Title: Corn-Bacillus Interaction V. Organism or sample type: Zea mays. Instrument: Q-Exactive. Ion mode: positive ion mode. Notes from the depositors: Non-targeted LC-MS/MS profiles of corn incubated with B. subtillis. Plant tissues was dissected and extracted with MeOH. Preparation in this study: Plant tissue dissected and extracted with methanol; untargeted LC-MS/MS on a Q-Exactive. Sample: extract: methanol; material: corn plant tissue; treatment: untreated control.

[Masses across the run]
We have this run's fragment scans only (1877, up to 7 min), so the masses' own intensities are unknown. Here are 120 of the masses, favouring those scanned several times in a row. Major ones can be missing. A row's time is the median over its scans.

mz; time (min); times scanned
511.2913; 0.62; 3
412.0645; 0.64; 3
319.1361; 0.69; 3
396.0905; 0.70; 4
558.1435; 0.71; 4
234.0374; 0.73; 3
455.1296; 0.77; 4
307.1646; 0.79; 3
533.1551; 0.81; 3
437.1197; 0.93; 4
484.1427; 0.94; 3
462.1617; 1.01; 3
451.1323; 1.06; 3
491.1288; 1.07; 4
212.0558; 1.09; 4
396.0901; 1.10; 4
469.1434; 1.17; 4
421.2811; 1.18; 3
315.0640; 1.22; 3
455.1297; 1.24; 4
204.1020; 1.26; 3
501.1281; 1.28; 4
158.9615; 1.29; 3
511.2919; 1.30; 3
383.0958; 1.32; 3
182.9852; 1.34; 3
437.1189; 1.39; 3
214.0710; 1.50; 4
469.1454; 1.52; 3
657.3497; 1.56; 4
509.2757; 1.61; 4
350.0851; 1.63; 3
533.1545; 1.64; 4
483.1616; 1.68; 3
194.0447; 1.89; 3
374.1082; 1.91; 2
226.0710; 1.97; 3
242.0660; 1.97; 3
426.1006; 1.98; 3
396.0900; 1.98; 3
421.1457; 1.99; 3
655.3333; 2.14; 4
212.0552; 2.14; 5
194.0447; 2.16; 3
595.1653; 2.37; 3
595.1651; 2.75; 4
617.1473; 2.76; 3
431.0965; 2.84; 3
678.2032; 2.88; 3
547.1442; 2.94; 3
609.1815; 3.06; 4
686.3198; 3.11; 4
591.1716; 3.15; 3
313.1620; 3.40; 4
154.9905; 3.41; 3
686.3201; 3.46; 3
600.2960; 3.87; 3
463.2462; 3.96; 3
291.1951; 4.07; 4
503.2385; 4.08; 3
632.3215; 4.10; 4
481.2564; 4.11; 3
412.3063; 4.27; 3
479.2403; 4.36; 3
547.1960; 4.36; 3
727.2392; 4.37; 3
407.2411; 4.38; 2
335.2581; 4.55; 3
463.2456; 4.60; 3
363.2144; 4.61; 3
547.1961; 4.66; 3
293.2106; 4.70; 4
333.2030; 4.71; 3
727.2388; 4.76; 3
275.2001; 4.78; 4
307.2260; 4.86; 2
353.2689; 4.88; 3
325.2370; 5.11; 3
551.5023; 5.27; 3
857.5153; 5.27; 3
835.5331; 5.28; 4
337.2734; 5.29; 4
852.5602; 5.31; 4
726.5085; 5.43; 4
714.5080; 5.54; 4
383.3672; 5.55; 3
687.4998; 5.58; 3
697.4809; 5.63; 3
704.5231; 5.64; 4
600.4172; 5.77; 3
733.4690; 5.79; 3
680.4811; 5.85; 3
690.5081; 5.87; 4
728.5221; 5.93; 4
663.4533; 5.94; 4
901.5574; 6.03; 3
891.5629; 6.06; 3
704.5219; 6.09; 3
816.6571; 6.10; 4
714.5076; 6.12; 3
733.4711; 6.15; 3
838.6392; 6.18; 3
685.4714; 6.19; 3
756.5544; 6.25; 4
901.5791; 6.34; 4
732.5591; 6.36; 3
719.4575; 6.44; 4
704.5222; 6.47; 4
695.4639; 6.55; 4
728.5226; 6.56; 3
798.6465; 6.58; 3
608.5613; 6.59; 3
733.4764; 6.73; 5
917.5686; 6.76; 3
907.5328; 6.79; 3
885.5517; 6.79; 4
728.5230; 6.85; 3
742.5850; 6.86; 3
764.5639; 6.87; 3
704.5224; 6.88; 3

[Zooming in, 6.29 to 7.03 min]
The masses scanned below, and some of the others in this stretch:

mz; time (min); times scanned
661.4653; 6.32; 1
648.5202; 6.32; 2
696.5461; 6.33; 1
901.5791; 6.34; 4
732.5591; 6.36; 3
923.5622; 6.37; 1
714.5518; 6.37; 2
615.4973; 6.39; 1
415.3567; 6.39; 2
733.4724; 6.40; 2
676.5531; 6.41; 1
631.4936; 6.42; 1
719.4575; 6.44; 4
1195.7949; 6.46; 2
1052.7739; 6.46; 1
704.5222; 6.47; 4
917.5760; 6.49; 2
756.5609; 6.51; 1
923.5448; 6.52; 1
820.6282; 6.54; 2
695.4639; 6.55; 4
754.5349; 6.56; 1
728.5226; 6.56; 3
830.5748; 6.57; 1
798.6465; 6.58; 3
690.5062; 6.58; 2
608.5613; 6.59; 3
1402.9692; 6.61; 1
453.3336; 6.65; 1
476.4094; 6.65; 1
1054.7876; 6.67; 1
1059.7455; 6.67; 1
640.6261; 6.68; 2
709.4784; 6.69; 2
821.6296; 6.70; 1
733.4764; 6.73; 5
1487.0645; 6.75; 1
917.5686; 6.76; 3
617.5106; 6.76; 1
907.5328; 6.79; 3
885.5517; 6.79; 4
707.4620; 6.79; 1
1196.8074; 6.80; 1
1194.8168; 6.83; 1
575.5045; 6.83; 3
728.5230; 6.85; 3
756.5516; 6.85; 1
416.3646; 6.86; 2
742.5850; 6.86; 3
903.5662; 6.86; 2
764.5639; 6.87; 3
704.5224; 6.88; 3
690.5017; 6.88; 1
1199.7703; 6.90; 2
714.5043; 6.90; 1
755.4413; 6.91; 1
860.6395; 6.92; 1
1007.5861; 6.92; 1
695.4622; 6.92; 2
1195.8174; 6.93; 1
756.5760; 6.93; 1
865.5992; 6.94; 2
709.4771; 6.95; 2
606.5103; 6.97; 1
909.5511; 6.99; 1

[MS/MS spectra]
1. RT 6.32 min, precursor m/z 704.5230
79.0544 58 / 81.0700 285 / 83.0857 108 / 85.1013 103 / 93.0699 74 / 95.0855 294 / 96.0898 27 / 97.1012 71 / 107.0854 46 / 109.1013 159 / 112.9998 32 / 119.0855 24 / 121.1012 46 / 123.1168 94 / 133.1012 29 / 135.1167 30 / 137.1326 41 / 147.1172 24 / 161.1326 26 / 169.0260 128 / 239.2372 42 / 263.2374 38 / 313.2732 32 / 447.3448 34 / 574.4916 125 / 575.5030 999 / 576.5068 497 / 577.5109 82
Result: [M+NH4]+ of C38H71O8P; a weak lead is CCCCCC=CCC=CCCCCCCCC(=O)OC(COC(=O)CCCCCCCCCCCCCCC)COP(=O)(O)OC or something close to it. (p = 0.54).
Peak assignments:
- m/z 575.5030 C37H67O4+
- m/z 239.2372 C16H31O+
- m/z 169.0260 C4H10O5P+
- m/z 137.1326 C10H17+
- m/z 123.1168 C9H15+
- m/z 121.1012 C9H13+
- m/z 109.1013 C8H13+
- m/z 107.0854 C8H11+
- m/z 97.1012 C7H13+
- m/z 95.0855 C7H11+
- m/z 93.0699 C7H9+
- m/z 85.1013 C6H13+
- m/z 83.0857 C6H11+
- m/z 81.0700 C6H9+
- m/z 79.0544 C6H7+

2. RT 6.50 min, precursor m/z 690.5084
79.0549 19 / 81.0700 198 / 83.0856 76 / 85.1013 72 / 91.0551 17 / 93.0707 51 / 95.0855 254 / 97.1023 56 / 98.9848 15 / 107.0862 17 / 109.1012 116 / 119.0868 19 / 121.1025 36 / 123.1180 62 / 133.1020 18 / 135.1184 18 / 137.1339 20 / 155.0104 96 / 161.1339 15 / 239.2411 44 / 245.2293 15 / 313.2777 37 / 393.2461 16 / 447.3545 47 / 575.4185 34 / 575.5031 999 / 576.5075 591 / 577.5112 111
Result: The ion is C37H73NO8P+. (p = 0.95).
Peak assignments:
- m/z 155.0104 C3H8O5P+
- m/z 109.1012 C8H13+
- m/z 95.0855 C7H11+
- m/z 93.0707 C7H9+
- m/z 85.1013 C6H13+
- m/z 83.0856 C6H11+
- m/z 81.0700 C6H9+

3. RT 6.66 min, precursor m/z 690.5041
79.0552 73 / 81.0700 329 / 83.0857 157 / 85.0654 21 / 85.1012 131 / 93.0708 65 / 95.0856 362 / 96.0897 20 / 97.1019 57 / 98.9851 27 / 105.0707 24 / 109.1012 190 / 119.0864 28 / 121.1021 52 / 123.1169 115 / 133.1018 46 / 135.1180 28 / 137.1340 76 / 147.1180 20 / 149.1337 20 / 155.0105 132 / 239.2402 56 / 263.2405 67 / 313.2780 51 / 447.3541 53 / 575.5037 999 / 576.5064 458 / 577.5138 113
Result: The ion is C37H73NO8P+. (p = 0.95).
Peak assignments:
- m/z 155.0105 C3H8O5P+
- m/z 133.1018 C10H13+
- m/z 123.1169 C9H15+
- m/z 121.1021 C9H13+
- m/z 109.1012 C8H13+
- m/z 97.1019 C7H13+
- m/z 95.0856 C7H11+
- m/z 93.0708 C7H9+
- m/z 85.1012 C6H13+
- m/z 83.0857 C6H11+
- m/z 81.0700 C6H9+
- m/z 79.0552 C6H7+

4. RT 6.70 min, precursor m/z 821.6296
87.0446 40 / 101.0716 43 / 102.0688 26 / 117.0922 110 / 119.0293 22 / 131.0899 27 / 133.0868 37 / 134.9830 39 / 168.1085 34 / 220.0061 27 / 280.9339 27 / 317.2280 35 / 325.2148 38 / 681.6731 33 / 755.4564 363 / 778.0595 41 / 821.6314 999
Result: Small ions: 101.0716 C4H9N2O+, 87.0446 C4H7O2+.

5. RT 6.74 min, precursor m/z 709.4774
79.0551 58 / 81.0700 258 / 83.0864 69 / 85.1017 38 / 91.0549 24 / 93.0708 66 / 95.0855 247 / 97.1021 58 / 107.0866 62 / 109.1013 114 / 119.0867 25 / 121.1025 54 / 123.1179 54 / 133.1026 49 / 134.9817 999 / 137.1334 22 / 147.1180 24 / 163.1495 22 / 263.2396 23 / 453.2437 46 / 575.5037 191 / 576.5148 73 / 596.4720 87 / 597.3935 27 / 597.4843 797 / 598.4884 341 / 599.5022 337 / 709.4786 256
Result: Likely formula C38H71O8P ([M+Na]+, ion C38H71NaO8P+). (p = 0.95). Likely class: Glycerophospholipids.
Peak assignments:
- m/z 709.4786 precursor
- m/z 599.5022 C37H68NaO4+
- m/z 134.9817 CH5NaO4P+
- m/z 109.1013 C8H13+
- m/z 97.1021 C7H13+
- m/z 95.0855 C7H11+
- m/z 93.0708 C7H9+
- m/z 83.0864 C6H11+
- m/z 81.0700 C6H9+
- m/z 79.0551 C6H7+

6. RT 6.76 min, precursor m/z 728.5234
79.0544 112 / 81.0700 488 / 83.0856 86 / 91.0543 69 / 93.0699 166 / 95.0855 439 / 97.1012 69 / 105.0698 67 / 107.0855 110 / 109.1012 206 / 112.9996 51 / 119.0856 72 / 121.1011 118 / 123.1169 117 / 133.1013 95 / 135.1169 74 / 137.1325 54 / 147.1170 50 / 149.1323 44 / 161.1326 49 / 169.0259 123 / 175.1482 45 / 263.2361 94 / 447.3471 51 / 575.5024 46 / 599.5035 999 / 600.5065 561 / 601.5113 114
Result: [M+NH4]+ of C40H71O8P; probably CCCCCC=CCC=CCCCCCCCC(=O)OCC(COP(=O)(O)OC)OC(=O)CCCCCCCC=CCC=CCCCCC or a near isomer. (p = 0.72).
Peak assignments:
- m/z 599.5035 C39H67O4+
- m/z 575.5024 C37H67O4+
- m/z 447.3471 C28H47O4+
- m/z 263.2361 C18H31O+
- m/z 175.1482 C13H19+
- m/z 169.0259 C4H10O5P+
- m/z 161.1326 C12H17+
- m/z 149.1323 C11H17+
- m/z 147.1170 C11H15+
- m/z 137.1325 C10H17+
- m/z 135.1169 C10H15+
- m/z 133.1013 C10H13+
- m/z 123.1169 C9H15+
- m/z 121.1011 C9H13+
- m/z 119.0856 C9H11+
- m/z 112.9996 CH6O4P+
- m/z 109.1012 C8H13+
- m/z 107.0855 C8H11+
- m/z 105.0698 C8H9+
- m/z 97.1012 C7H13+
- m/z 95.0855 C7H11+
- m/z 93.0699 C7H9+
- m/z 91.0543 C7H7+
- m/z 83.0856 C6H11+
- m/z 81.0700 C6H9+
- m/z 79.0544 C6H7+

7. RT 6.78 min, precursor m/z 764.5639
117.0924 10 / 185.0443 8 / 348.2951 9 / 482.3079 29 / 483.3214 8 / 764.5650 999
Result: Likely the lipid HexCer 36:2;O3 (C42H79NO9, [M+Na]+). This scan alone may not settle the call. (p = 0.83).
Peak assignments:
- m/z 764.5650 precursor
- m/z 483.3214 C26H45NO7+•
- m/z 482.3079 C24H45NNaO7+
- m/z 185.0443 C8H9O5+

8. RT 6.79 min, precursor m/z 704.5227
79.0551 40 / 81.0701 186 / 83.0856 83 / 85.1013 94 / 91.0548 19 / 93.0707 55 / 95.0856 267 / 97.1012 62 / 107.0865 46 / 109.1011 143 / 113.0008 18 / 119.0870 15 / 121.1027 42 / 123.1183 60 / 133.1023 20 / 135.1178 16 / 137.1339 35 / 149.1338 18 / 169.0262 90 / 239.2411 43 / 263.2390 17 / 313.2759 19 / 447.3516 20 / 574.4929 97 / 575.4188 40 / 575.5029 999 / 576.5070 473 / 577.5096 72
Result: Likely formula C38H71O8P ([M+NH4]+, ion C38H75NO8P+). (p = 0.97).
Peak assignments:
- m/z 575.5029 C37H67O4+
- m/z 574.4929 C33H69NO4P+
- m/z 169.0262 C4H10O5P+
- m/z 109.1011 C8H13+
- m/z 107.0865 C8H11+
- m/z 97.1012 C7H13+
- m/z 95.0856 C7H11+
- m/z 93.0707 C7H9+
- m/z 85.1013 C6H13+
- m/z 83.0856 C6H11+
- m/z 81.0701 C6H9+

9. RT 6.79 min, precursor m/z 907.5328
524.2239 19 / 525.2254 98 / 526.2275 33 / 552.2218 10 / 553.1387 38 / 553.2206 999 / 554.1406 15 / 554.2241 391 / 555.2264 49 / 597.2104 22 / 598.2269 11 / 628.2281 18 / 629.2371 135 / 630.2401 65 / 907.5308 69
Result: Tentative composition C55H72N4NaO6+. (p = 0.51).
Chance of each structure for C55H72N4O6 [M+Na]+:
- 0.13 Pheophytin-b, C=Cc1c(C)c2cc3nc(c4c5[nH]c(cc6nc(cc1[nH]2)C(C=O)=C6CC)c(C)c5C(=O)C4C(=O)OC)C(CCC(=O)OCC=C(C)CCCC(C)CCCC(C)CCCC(C)C)C3C
- 0.87 other

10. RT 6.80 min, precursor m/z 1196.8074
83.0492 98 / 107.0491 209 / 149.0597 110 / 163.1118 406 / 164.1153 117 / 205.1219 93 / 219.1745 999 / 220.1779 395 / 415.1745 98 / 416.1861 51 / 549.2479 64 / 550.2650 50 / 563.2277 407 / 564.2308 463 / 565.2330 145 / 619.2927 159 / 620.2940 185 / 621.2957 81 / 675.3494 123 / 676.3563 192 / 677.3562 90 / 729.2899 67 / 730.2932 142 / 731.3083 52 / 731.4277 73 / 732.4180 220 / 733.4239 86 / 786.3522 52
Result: Small ions: 163.1118 C11H15O+, 83.0492 C5H7O+.

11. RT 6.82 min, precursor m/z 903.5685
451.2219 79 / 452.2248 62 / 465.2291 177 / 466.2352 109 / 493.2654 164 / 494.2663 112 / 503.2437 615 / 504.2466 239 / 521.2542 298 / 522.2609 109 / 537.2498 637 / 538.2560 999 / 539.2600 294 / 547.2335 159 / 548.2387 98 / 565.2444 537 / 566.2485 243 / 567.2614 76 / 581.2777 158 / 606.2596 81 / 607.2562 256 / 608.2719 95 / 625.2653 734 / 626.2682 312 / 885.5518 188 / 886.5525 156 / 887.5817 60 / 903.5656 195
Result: Likely formula C55H74N4O7 ([M+H]+, ion C55H75N4O7+). (p = 0.71). Likely class: Tetrapyrroles and derivatives. This scan alone may not settle the call.
Chance of each structure for C55H74N4O7 [M+H]+:
- 0.09 C=Cc1c(C)c2cc3nc(c4c5nc(cc6[nH]c(cc1[nH]2)c(C)c6CC)C(C)=C5C(=O)OC4(O)C(=O)OC)C(CCC(=O)OCC=C(C)CCCC(C)CCCC(C)CCCC(C)C)C3C
- 0.05 CCC1=C(C)C2=NC1=CC1=C(C)C3=C(O)C(O)(C(=O)OC)C(=C4NC(=CC5=NC(=C2)C(C(C)=O)=C5C)C(C)C4CCC(=O)OCC=C(C)CCCC(C)CCCC(C)CCCC(C)C)C3=N1
- 0.86 other
Peak assignments:
- m/z 903.5656 precursor
- m/z 885.5518 C55H73N4O6+
- m/z 625.2653 C35H37N4O7+
- m/z 607.2562 C35H35N4O6+
- m/z 606.2596 C36H36N3O6+
- m/z 581.2777 C34H37N4O5+
- m/z 567.2614 C33H35N4O5+
- m/z 565.2444 C33H33N4O5+
- m/z 548.2387 C30H34N3O7+
- m/z 547.2335 C33H31N4O4+
- m/z 537.2498 C32H33N4O4+
- m/z 522.2609 C29H36N3O6+
- m/z 451.2219 C26H31N2O5+

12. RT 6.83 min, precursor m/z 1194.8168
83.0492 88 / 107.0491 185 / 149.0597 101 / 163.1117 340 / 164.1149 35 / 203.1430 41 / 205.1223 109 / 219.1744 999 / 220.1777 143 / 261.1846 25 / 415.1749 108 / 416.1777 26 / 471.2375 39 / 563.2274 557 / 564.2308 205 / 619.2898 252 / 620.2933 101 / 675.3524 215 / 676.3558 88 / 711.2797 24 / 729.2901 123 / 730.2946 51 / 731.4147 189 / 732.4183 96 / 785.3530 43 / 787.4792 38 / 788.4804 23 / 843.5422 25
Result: Likely Antioxidant 1010, CC(C)(C)c1cc(CCC(=O)OCC(COC(=O)CCc2cc(C(C)(C)C)c(O)c(C(C)(C)C)c2)(COC(=O)CCc2cc(C(C)(C)C)c(O)c(C(C)(C)C)c2)COC(=O)CCc2cc(C(C)(C)C)c(O)c(C(C)(C)C)c2)cc(C(C)(C)C)c1O (C73H108O12, [M+NH4]+). (p = 0.84).
Chance of each structure for C73H108O12 [M+NH4]+:
- 0.84 Antioxidant 1010, CC(C)(C)c1cc(CCC(=O)OCC(COC(=O)CCc2cc(C(C)(C)C)c(O)c(C(C)(C)C)c2)(COC(=O)CCc2cc(C(C)(C)C)c(O)c(C(C)(C)C)c2)COC(=O)CCc2cc(C(C)(C)C)c(O)c(C(C)(C)C)c2)cc(C(C)(C)C)c1O
- 0.16 other
Peak assignments:
- m/z 785.3530 C45H53O12+
- m/z 731.4147 C44H59O9+
- m/z 729.2901 C41H45O12+
- m/z 675.3524 C40H51O9+
- m/z 415.1749 C23H27O7+
- m/z 219.1744 C15H23O+ from *Cc1cc(C(C)(C)C)c(O)c(C(C)(C)C)c1
- m/z 205.1223 C13H17O2+
- m/z 203.1430 C14H19O+
- m/z 163.1117 C11H15O+
- m/z 149.0597 C9H9O2+
- m/z 107.0491 C7H7O+ hydroxybenzyl
- m/z 83.0492 C5H7O+

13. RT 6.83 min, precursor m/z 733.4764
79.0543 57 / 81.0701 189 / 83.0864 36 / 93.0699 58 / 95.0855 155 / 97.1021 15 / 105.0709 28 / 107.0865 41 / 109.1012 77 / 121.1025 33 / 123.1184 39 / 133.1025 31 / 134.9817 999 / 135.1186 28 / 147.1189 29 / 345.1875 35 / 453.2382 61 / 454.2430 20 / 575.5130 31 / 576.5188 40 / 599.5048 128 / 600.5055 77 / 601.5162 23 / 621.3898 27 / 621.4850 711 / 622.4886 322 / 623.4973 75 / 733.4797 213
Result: [M+Na]+ of C40H71O8P; a weak lead is CCCCCC=CCC=CCCCCCCCC(=O)OCC(COP(=O)(O)OC)OC(=O)CCCCCCCC=CCC=CCCCCC or something close to it. This scan alone may not settle the call. (p = 0.57).
Peak assignments:
- m/z 733.4797 precursor
- m/z 599.5048 C39H67O4+
- m/z 134.9817 CH5NaO4P+
- m/z 109.1012 C8H13+
- m/z 95.0855 C7H11+
- m/z 93.0699 C7H9+
- m/z 81.0701 C6H9+
- m/z 79.0543 C6H7+

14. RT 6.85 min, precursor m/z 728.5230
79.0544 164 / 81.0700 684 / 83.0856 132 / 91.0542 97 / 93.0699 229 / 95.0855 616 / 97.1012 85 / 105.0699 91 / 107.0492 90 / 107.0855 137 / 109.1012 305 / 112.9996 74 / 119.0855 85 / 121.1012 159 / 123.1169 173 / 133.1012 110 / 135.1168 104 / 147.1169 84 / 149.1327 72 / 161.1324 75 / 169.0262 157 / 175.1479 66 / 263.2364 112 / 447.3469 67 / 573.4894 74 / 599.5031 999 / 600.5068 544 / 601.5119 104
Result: [M+NH4]+ of C40H71O8P; probably CCCCCC=CCC=CCCCCCCCC(=O)OCC(COP(=O)(O)OC)OC(=O)CCCCCCCC=CCC=CCCCCC or a near isomer. (p = 0.72).
Peak assignments:
- m/z 599.5031 C39H67O4+
- m/z 573.4894 C37H65O4+
- m/z 447.3469 C28H47O4+
- m/z 263.2364 C18H31O+
- m/z 175.1479 C13H19+
- m/z 169.0262 C4H10O5P+
- m/z 161.1324 C12H17+
- m/z 149.1327 C11H17+
- m/z 147.1169 C11H15+
- m/z 135.1168 C10H15+
- m/z 133.1012 C10H13+
- m/z 123.1169 C9H15+
- m/z 121.1012 C9H13+
- m/z 119.0855 C9H11+
- m/z 112.9996 CH6O4P+
- m/z 109.1012 C8H13+
- m/z 107.0855 C8H11+
- m/z 107.0492 C7H7O+
- m/z 105.0699 C8H9+
- m/z 97.1012 C7H13+
- m/z 95.0855 C7H11+
- m/z 93.0699 C7H9+
- m/z 91.0542 C7H7+
- m/z 83.0856 C6H11+
- m/z 81.0700 C6H9+
- m/z 79.0544 C6H7+

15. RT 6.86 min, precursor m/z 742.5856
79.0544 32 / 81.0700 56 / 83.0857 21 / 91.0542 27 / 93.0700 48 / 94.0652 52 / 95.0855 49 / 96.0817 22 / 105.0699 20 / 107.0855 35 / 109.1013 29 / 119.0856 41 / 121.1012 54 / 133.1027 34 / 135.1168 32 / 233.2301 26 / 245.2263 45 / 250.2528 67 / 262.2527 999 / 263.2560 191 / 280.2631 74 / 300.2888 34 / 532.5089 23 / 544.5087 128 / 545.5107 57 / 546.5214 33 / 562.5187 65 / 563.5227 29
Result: Lipid HexCer 36:2;O3 (C42H79NO9, [M+H]+); chains and positions are not fixed. (p = 0.97).
Peak assignments:
- m/z 562.5187 C36H68NO3+
- m/z 544.5087 C36H66NO2+
- m/z 280.2631 C18H34NO+
- m/z 262.2527 C18H32N+
- m/z 250.2528 C17H32N+
- m/z 245.2263 C18H29+
- m/z 121.1012 C9H13+
- m/z 119.0856 C9H11+
- m/z 95.0855 C7H11+
- m/z 94.0652 C6H8N+
- m/z 93.0700 C7H9+
- m/z 81.0700 C6H9+

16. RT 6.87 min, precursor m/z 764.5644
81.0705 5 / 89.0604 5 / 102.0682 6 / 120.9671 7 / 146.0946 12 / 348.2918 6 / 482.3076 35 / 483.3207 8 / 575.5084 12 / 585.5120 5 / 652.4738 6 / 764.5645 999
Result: Appears at about the same time as scan 15, and the two masses fit one molecule, C42H79NO9, as [M+H]+ there and [M+Na]+ here. Likely the lipid HexCer 36:2;O3 (C42H79NO9, [M+Na]+). This scan alone may not settle the call. (p = 0.83).
Peak assignments:
- m/z 764.5645 precursor
- m/z 652.4738 C35H67NNaO8+
- m/z 585.5120 C35H69O6+
- m/z 575.5084 C40H65NO+•
- m/z 483.3207 C26H45NO7+•
- m/z 482.3076 C24H45NNaO7+
- m/z 146.0946 C8H13NNa+
- m/z 81.0705 C6H9+

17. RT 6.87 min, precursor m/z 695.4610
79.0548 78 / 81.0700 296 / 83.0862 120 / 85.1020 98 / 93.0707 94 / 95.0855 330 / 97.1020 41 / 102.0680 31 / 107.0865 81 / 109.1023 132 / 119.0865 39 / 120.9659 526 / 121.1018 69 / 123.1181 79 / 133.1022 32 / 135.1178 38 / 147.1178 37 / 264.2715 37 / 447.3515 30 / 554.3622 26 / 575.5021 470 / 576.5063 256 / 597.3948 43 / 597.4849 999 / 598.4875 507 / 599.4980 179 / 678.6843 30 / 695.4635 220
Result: Likely formula C37H69O8P ([M+Na]+, ion C37H69NaO8P+). (p = 0.88).
Peak assignments:
- m/z 695.4635 precursor
- m/z 599.4980 C37H68NaO4+
- m/z 597.4849 C37H66NaO4+
- m/z 575.5021 C35H68NaO4+
- m/z 121.1018 C9H13+
- m/z 97.1020 C7H13+
- m/z 95.0855 C7H11+
- m/z 93.0707 C7H9+
- m/z 85.1020 C6H13+
- m/z 83.0862 C6H11+
- m/z 81.0700 C6H9+
- m/z 79.0548 C6H7+

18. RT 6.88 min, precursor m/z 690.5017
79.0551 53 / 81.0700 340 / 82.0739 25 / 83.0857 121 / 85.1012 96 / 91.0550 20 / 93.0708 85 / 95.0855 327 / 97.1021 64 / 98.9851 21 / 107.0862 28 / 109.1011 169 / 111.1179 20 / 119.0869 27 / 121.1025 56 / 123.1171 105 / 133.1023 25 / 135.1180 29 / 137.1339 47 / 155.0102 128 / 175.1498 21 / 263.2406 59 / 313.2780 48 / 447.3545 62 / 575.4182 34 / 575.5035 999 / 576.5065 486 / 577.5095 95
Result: The ion is C37H73NO8P+. (p = 0.95). Likely class: Glycerophospholipids.
Peak assignments:
- m/z 155.0102 C3H8O5P+
- m/z 123.1171 C9H15+
- m/z 109.1011 C8H13+
- m/z 97.1021 C7H13+
- m/z 95.0855 C7H11+
- m/z 93.0708 C7H9+
- m/z 85.1012 C6H13+
- m/z 83.0857 C6H11+
- m/z 81.0700 C6H9+
- m/z 79.0551 C6H7+

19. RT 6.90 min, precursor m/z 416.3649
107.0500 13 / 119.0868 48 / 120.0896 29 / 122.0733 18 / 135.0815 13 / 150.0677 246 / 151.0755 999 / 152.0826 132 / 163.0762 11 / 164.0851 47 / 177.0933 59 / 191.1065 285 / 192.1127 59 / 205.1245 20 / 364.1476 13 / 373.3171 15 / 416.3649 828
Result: Tentative formulas, best first: C24H51NO2P+, score 0.16.

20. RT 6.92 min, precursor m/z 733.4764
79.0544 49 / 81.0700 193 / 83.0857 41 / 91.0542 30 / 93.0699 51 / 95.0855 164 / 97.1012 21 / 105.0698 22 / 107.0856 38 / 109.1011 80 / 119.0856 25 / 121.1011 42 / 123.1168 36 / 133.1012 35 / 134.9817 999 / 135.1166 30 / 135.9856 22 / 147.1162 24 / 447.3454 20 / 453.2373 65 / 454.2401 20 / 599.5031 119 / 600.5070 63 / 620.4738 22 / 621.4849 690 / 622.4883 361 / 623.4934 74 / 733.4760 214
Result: [M+Na]+ of C40H71O8P; a weak lead is CCCCCC=CCC=CCCCCCCCC(=O)OCC(COP(=O)(O)OC)OC(=O)CCCCCCCC=CCC=CCCCCC or something close to it. This scan alone may not settle the call. (p = 0.57).
Peak assignments:
- m/z 733.4760 precursor
- m/z 453.2373 C22H39NaO6P+
- m/z 134.9817 CH5NaO4P+
- m/z 121.1011 C9H13+
- m/z 109.1011 C8H13+
- m/z 95.0855 C7H11+
- m/z 93.0699 C7H9+
- m/z 83.0857 C6H11+
- m/z 81.0700 C6H9+
- m/z 79.0544 C6H7+

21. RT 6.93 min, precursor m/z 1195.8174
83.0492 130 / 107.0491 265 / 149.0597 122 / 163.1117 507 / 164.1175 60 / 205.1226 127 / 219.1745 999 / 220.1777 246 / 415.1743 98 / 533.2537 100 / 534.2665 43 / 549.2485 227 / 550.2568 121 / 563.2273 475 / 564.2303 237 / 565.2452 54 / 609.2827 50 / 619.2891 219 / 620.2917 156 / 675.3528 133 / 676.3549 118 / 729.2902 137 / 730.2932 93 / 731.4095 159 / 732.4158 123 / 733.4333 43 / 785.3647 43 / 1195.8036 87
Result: [M+NH4]+ of C73H108O12; best candidate, uncertain: Antioxidant 1010, CC(C)(C)c1cc(CCC(=O)OCC(COC(=O)CCc2cc(C(C)(C)C)c(O)c(C(C)(C)C)c2)(COC(=O)CCc2cc(C(C)(C)C)c(O)c(C(C)(C)C)c2)COC(=O)CCc2cc(C(C)(C)C)c(O)c(C(C)(C)C)c2)cc(C(C)(C)C)c1O. The selected precursor is its M+1 isotope peak. (p = 0.63)

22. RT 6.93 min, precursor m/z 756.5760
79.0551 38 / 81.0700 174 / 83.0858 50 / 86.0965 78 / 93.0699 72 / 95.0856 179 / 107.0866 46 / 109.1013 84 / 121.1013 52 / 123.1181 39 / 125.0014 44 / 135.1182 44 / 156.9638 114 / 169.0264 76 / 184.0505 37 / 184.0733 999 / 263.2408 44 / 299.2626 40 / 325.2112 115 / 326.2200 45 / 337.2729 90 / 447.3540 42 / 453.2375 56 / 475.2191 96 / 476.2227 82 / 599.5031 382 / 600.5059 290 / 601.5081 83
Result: Small ions: 121.1013 C9H13+, 109.1013 C8H13+, 95.0856 C7H11+, 93.0699 C7H9+, 86.0965 C5H12N+, 81.0700 C6H9+.

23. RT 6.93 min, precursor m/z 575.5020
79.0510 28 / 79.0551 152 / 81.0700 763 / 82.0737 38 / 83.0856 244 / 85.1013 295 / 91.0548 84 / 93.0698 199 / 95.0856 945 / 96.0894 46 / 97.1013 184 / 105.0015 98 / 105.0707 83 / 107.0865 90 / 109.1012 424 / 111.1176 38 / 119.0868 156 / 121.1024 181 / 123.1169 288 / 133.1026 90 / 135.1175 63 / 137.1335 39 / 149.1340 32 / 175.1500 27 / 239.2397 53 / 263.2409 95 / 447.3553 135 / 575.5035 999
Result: Tentative formulas, best first: C37H67O4+, score 0.72. The first would be C37H66O4 as [M+H]+. Under C37H67O4+: assigned product ions: 135.1175 C10H15+, 123.1169 C9H15+, 109.1012 C8H13+, 107.0865 C8H11+, 105.0707 C8H9+, 97.1013 C7H13+, 95.0856 C7H11+, 93.0698 C7H9+, 91.0548 C7H7+, 85.1013 C6H13+, 83.0856 C6H11+, 81.0700 C6H9+, 79.0551 C6H7+.

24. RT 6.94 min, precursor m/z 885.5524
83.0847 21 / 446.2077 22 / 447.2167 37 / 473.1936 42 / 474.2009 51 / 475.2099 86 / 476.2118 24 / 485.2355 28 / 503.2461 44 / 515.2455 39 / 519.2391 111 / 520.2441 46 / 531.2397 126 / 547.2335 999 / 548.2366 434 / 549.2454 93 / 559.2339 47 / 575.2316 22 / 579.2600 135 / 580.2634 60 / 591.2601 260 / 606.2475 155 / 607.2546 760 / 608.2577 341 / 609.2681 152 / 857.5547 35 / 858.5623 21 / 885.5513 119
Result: Likely formula C55H72N4O6 ([M+H]+, ion C55H73N4O6+). (p = 0.87). Likely class: Tetrapyrroles and derivatives.
Peak assignments:
- m/z 885.5513 precursor
- m/z 609.2681 C35H37N4O6+
- m/z 607.2546 C35H35N4O6+
- m/z 606.2475 C35H34N4O6+•
- m/z 591.2601 C35H35N4O5+
- m/z 579.2600 C34H35N4O5+
- m/z 559.2339 C34H31N4O4+
- m/z 547.2335 C33H31N4O4+
- m/z 531.2397 C33H31N4O3+
- m/z 519.2391 C32H31N4O3+
- m/z 503.2461 C32H31N4O2+
- m/z 474.2009 C27H28N3O5+

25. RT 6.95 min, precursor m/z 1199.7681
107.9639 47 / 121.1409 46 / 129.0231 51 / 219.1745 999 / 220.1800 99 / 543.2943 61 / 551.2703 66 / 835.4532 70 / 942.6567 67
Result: Comes out with scan 12, and together they fit one molecule, C73H108O12, as [M+NH4]+ there and [M+Na]+ here. Likely Antioxidant 1010, CC(C)(C)c1cc(CCC(=O)OCC(COC(=O)CCc2cc(C(C)(C)C)c(O)c(C(C)(C)C)c2)(COC(=O)CCc2cc(C(C)(C)C)c(O)c(C(C)(C)C)c2)COC(=O)CCc2cc(C(C)(C)C)c(O)c(C(C)(C)C)c2)cc(C(C)(C)C)c1O (C73H108O12, [M+Na]+). This scan alone may not settle the call. (p = 0.88).
Chance of each structure for C73H108O12 [M+Na]+:
- 0.88 Antioxidant 1010, CC(C)(C)c1cc(CCC(=O)OCC(COC(=O)CCc2cc(C(C)(C)C)c(O)c(C(C)(C)C)c2)(COC(=O)CCc2cc(C(C)(C)C)c(O)c(C(C)(C)C)c2)COC(=O)CCc2cc(C(C)(C)C)c(O)c(C(C)(C)C)c2)cc(C(C)(C)C)c1O
- 0.12 other
Peak assignments:
- m/z 219.1745 C15H23O+ from *Cc1cc(C(C)(C)C)c(O)c(C(C)(C)C)c1

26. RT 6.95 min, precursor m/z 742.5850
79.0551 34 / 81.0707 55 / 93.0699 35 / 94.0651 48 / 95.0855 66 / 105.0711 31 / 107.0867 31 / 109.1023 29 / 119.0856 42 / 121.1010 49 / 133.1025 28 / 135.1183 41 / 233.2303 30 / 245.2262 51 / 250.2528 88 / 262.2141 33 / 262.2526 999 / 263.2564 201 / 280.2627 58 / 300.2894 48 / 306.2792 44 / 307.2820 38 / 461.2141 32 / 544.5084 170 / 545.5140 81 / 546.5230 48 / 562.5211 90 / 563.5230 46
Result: Lipid HexCer 36:2;O3 (C42H79NO9, [M+H]+); chains and positions are not fixed. (p = 0.96).
Peak assignments:
- m/z 562.5211 C36H68NO3+
- m/z 546.5230 C36H68NO2+
- m/z 544.5084 C36H66NO2+
- m/z 306.2792 C20H36NO+
- m/z 300.2894 C18H38NO2+
- m/z 280.2627 C18H34NO+
- m/z 262.2526 C18H32N+
- m/z 250.2528 C17H32N+
- m/z 245.2262 C18H29+
- m/z 121.1010 C9H13+
- m/z 119.0856 C9H11+
- m/z 95.0855 C7H11+
- m/z 94.0651 C6H8N+
- m/z 81.0707 C6H9+

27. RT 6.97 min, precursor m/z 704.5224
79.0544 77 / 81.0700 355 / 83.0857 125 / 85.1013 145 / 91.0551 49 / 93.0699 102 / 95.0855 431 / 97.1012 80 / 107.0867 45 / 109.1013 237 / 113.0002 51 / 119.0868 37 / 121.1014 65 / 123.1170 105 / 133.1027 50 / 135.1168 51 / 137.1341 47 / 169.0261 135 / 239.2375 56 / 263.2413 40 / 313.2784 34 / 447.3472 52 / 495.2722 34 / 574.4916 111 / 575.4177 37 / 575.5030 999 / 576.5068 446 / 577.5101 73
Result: Likely formula C38H71O8P ([M+NH4]+, ion C38H75NO8P+). (p = 0.97).
Peak assignments:
- m/z 575.5030 C37H67O4+
- m/z 239.2375 C16H31O+
- m/z 169.0261 C4H10O5P+
- m/z 135.1168 C10H15+
- m/z 123.1170 C9H15+
- m/z 121.1014 C9H13+
- m/z 113.0002 CH6O4P+
- m/z 109.1013 C8H13+
- m/z 97.1012 C7H13+
- m/z 95.0855 C7H11+
- m/z 93.0699 C7H9+
- m/z 91.0551 C7H7+
- m/z 85.1013 C6H13+
- m/z 83.0857 C6H11+
- m/z 81.0700 C6H9+
- m/z 79.0544 C6H7+

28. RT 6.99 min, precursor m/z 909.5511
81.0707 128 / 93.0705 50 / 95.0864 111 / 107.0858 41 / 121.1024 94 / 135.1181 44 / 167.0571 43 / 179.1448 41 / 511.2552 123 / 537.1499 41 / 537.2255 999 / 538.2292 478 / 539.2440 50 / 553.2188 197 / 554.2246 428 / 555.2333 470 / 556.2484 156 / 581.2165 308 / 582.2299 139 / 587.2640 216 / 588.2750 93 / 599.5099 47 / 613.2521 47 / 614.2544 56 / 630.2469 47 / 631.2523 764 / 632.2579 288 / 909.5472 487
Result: Tentative composition C55H74N4NaO6+. (p = 0.56).
Peak assignments:
- m/z 909.5472 precursor
- m/z 581.2165 C34H30N4NaO4+
- m/z 555.2333 C30H34N3NaO6+•
- m/z 554.2246 C30H33N3NaO6+
- m/z 107.0858 C8H11+
- m/z 95.0864 C7H11+
- m/z 93.0705 C7H9+
- m/z 81.0707 C6H9+

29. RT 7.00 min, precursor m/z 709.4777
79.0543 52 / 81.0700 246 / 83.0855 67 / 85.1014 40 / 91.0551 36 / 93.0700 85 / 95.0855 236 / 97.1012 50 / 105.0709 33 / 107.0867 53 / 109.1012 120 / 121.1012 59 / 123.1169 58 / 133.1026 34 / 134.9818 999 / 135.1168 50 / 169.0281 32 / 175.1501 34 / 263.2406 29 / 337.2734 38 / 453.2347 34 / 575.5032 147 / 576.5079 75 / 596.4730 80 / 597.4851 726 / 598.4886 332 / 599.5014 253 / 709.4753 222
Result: Likely formula C38H71O8P ([M+Na]+, ion C38H71NaO8P+). (p = 0.94).
Peak assignments:
- m/z 709.4753 precursor
- m/z 599.5014 C37H68NaO4+
- m/z 135.1168 C10H15+
- m/z 134.9818 CH5NaO4P+
- m/z 123.1169 C9H15+
- m/z 121.1012 C9H13+
- m/z 109.1012 C8H13+
- m/z 97.1012 C7H13+
- m/z 95.0855 C7H11+
- m/z 93.0700 C7H9+
- m/z 83.0855 C6H11+
- m/z 81.0700 C6H9+
- m/z 79.0543 C6H7+

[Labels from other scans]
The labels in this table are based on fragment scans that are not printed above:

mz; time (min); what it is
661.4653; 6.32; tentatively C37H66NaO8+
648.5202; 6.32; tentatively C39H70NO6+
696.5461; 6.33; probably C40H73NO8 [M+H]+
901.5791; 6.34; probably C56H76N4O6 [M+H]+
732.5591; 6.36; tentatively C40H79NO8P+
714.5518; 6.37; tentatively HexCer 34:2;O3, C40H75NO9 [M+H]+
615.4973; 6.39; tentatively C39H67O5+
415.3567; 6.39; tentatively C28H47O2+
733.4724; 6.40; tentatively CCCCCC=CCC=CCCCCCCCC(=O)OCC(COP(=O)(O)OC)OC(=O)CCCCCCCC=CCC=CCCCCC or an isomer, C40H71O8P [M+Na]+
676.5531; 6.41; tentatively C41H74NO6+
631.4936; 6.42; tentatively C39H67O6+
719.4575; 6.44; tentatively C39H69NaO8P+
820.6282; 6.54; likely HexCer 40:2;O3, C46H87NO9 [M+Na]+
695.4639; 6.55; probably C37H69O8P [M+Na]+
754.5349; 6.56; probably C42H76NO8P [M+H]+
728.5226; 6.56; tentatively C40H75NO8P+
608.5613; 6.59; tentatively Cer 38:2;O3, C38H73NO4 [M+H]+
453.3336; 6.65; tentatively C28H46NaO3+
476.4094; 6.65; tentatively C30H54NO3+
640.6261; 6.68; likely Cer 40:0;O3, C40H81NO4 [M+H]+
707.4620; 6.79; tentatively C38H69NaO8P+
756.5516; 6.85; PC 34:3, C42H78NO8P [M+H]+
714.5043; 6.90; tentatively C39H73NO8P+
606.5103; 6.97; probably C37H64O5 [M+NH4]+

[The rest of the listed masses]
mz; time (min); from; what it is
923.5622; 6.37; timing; probably [M+Na]+ of the molecule that gives 901.5791 (C56H76N4O6)
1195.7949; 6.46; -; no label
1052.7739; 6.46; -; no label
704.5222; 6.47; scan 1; tentatively CCCCCC=CCC=CCCCCCCCC(=O)OC(COC(=O)CCCCCCCCCCCCCCC)COP(=O)(O)OC or an isomer, C38H71O8P [M+NH4]+
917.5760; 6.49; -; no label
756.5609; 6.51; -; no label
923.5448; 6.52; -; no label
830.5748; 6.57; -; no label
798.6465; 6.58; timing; probably [M+H]+ of the molecule that gives 820.6282 (likely HexCer 40:2;O3)
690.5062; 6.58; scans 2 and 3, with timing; probably [M+NH4]+ of the molecule that gives 695.4639 (C37H69O8P)
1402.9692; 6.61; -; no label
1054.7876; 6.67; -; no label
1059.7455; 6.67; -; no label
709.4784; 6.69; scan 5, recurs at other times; probably C38H71O8P [M+Na]+ (perhaps background, or a peak's tail)
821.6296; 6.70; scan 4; no label
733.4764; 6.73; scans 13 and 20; tentatively CCCCCC=CCC=CCCCCCCCC(=O)OCC(COP(=O)(O)OC)OC(=O)CCCCCCCC=CCC=CCCCCC or an isomer, C40H71O8P [M+Na]+
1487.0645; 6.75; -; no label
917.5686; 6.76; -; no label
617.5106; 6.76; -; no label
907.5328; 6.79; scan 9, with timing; probably [M+Na]+ of the molecule that gives 885.5517 (C55H72N4O6)
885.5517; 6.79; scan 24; probably C55H72N4O6 [M+H]+
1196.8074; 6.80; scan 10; no label
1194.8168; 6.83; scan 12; likely Antioxidant 1010, C73H108O12 [M+NH4]+, usually a lab contaminant
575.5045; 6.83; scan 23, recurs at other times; no label (perhaps background, or a peak's tail)
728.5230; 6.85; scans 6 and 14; likely CCCCCC=CCC=CCCCCCCCC(=O)OCC(COP(=O)(O)OC)OC(=O)CCCCCCCC=CCC=CCCCCC or an isomer, C40H71O8P [M+NH4]+
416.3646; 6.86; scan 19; no label
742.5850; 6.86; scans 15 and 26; HexCer 36:2;O3, C42H79NO9 [M+H]+
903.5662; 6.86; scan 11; probably C55H74N4O7 [M+H]+
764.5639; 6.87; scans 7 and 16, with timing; probably [M+Na]+ of the molecule that gives 742.5850 (HexCer 36:2;O3)
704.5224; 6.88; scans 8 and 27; probably C38H71O8P [M+NH4]+
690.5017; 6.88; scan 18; C37H73NO8P+
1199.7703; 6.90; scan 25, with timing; probably [M+Na]+ of the molecule that gives 1194.8168 (likely Antioxidant 1010), usually a lab contaminant
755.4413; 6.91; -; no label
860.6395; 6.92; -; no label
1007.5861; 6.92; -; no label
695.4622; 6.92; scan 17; probably C37H69O8P [M+Na]+
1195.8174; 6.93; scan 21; perhaps an isotope peak of C73H112NO12+
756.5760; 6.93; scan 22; no label
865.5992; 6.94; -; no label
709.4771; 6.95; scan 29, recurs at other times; probably C38H71O8P [M+Na]+ (perhaps background, or a peak's tail)
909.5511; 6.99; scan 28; tentatively C55H74N4NaO6+

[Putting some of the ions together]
- At 6.34 min, 2 masses probably come from one molecule, C56H76N4O6: 901.5791 [M+H]+ and 923.5622 [M+Na]+.
- At 6.54 min, 2 masses probably come from one molecule, likely HexCer 40:2;O3 (C46H87NO9): 820.6282 [M+Na]+ and 798.6465 [M+H]+.
- At 6.55 min, 2 masses probably come from one molecule, C37H69O8P: 695.4639 [M+Na]+ and 690.5062 [M+NH4]+.
- At 6.79 min, 2 masses probably come from one molecule, C55H72N4O6: 885.5517 [M+H]+ and 907.5328 [M+Na]+.
- At 6.83 min, 2 masses probably come from one molecule, likely Antioxidant 1010 (C73H108O12), usually a lab contaminant: 1194.8168 [M+NH4]+ and 1199.7703 [M+Na]+.
- At 6.86 min, 2 masses probably come from one molecule, HexCer 36:2;O3 (C42H79NO9): 742.5850 [M+H]+ and 764.5639 [M+Na]+.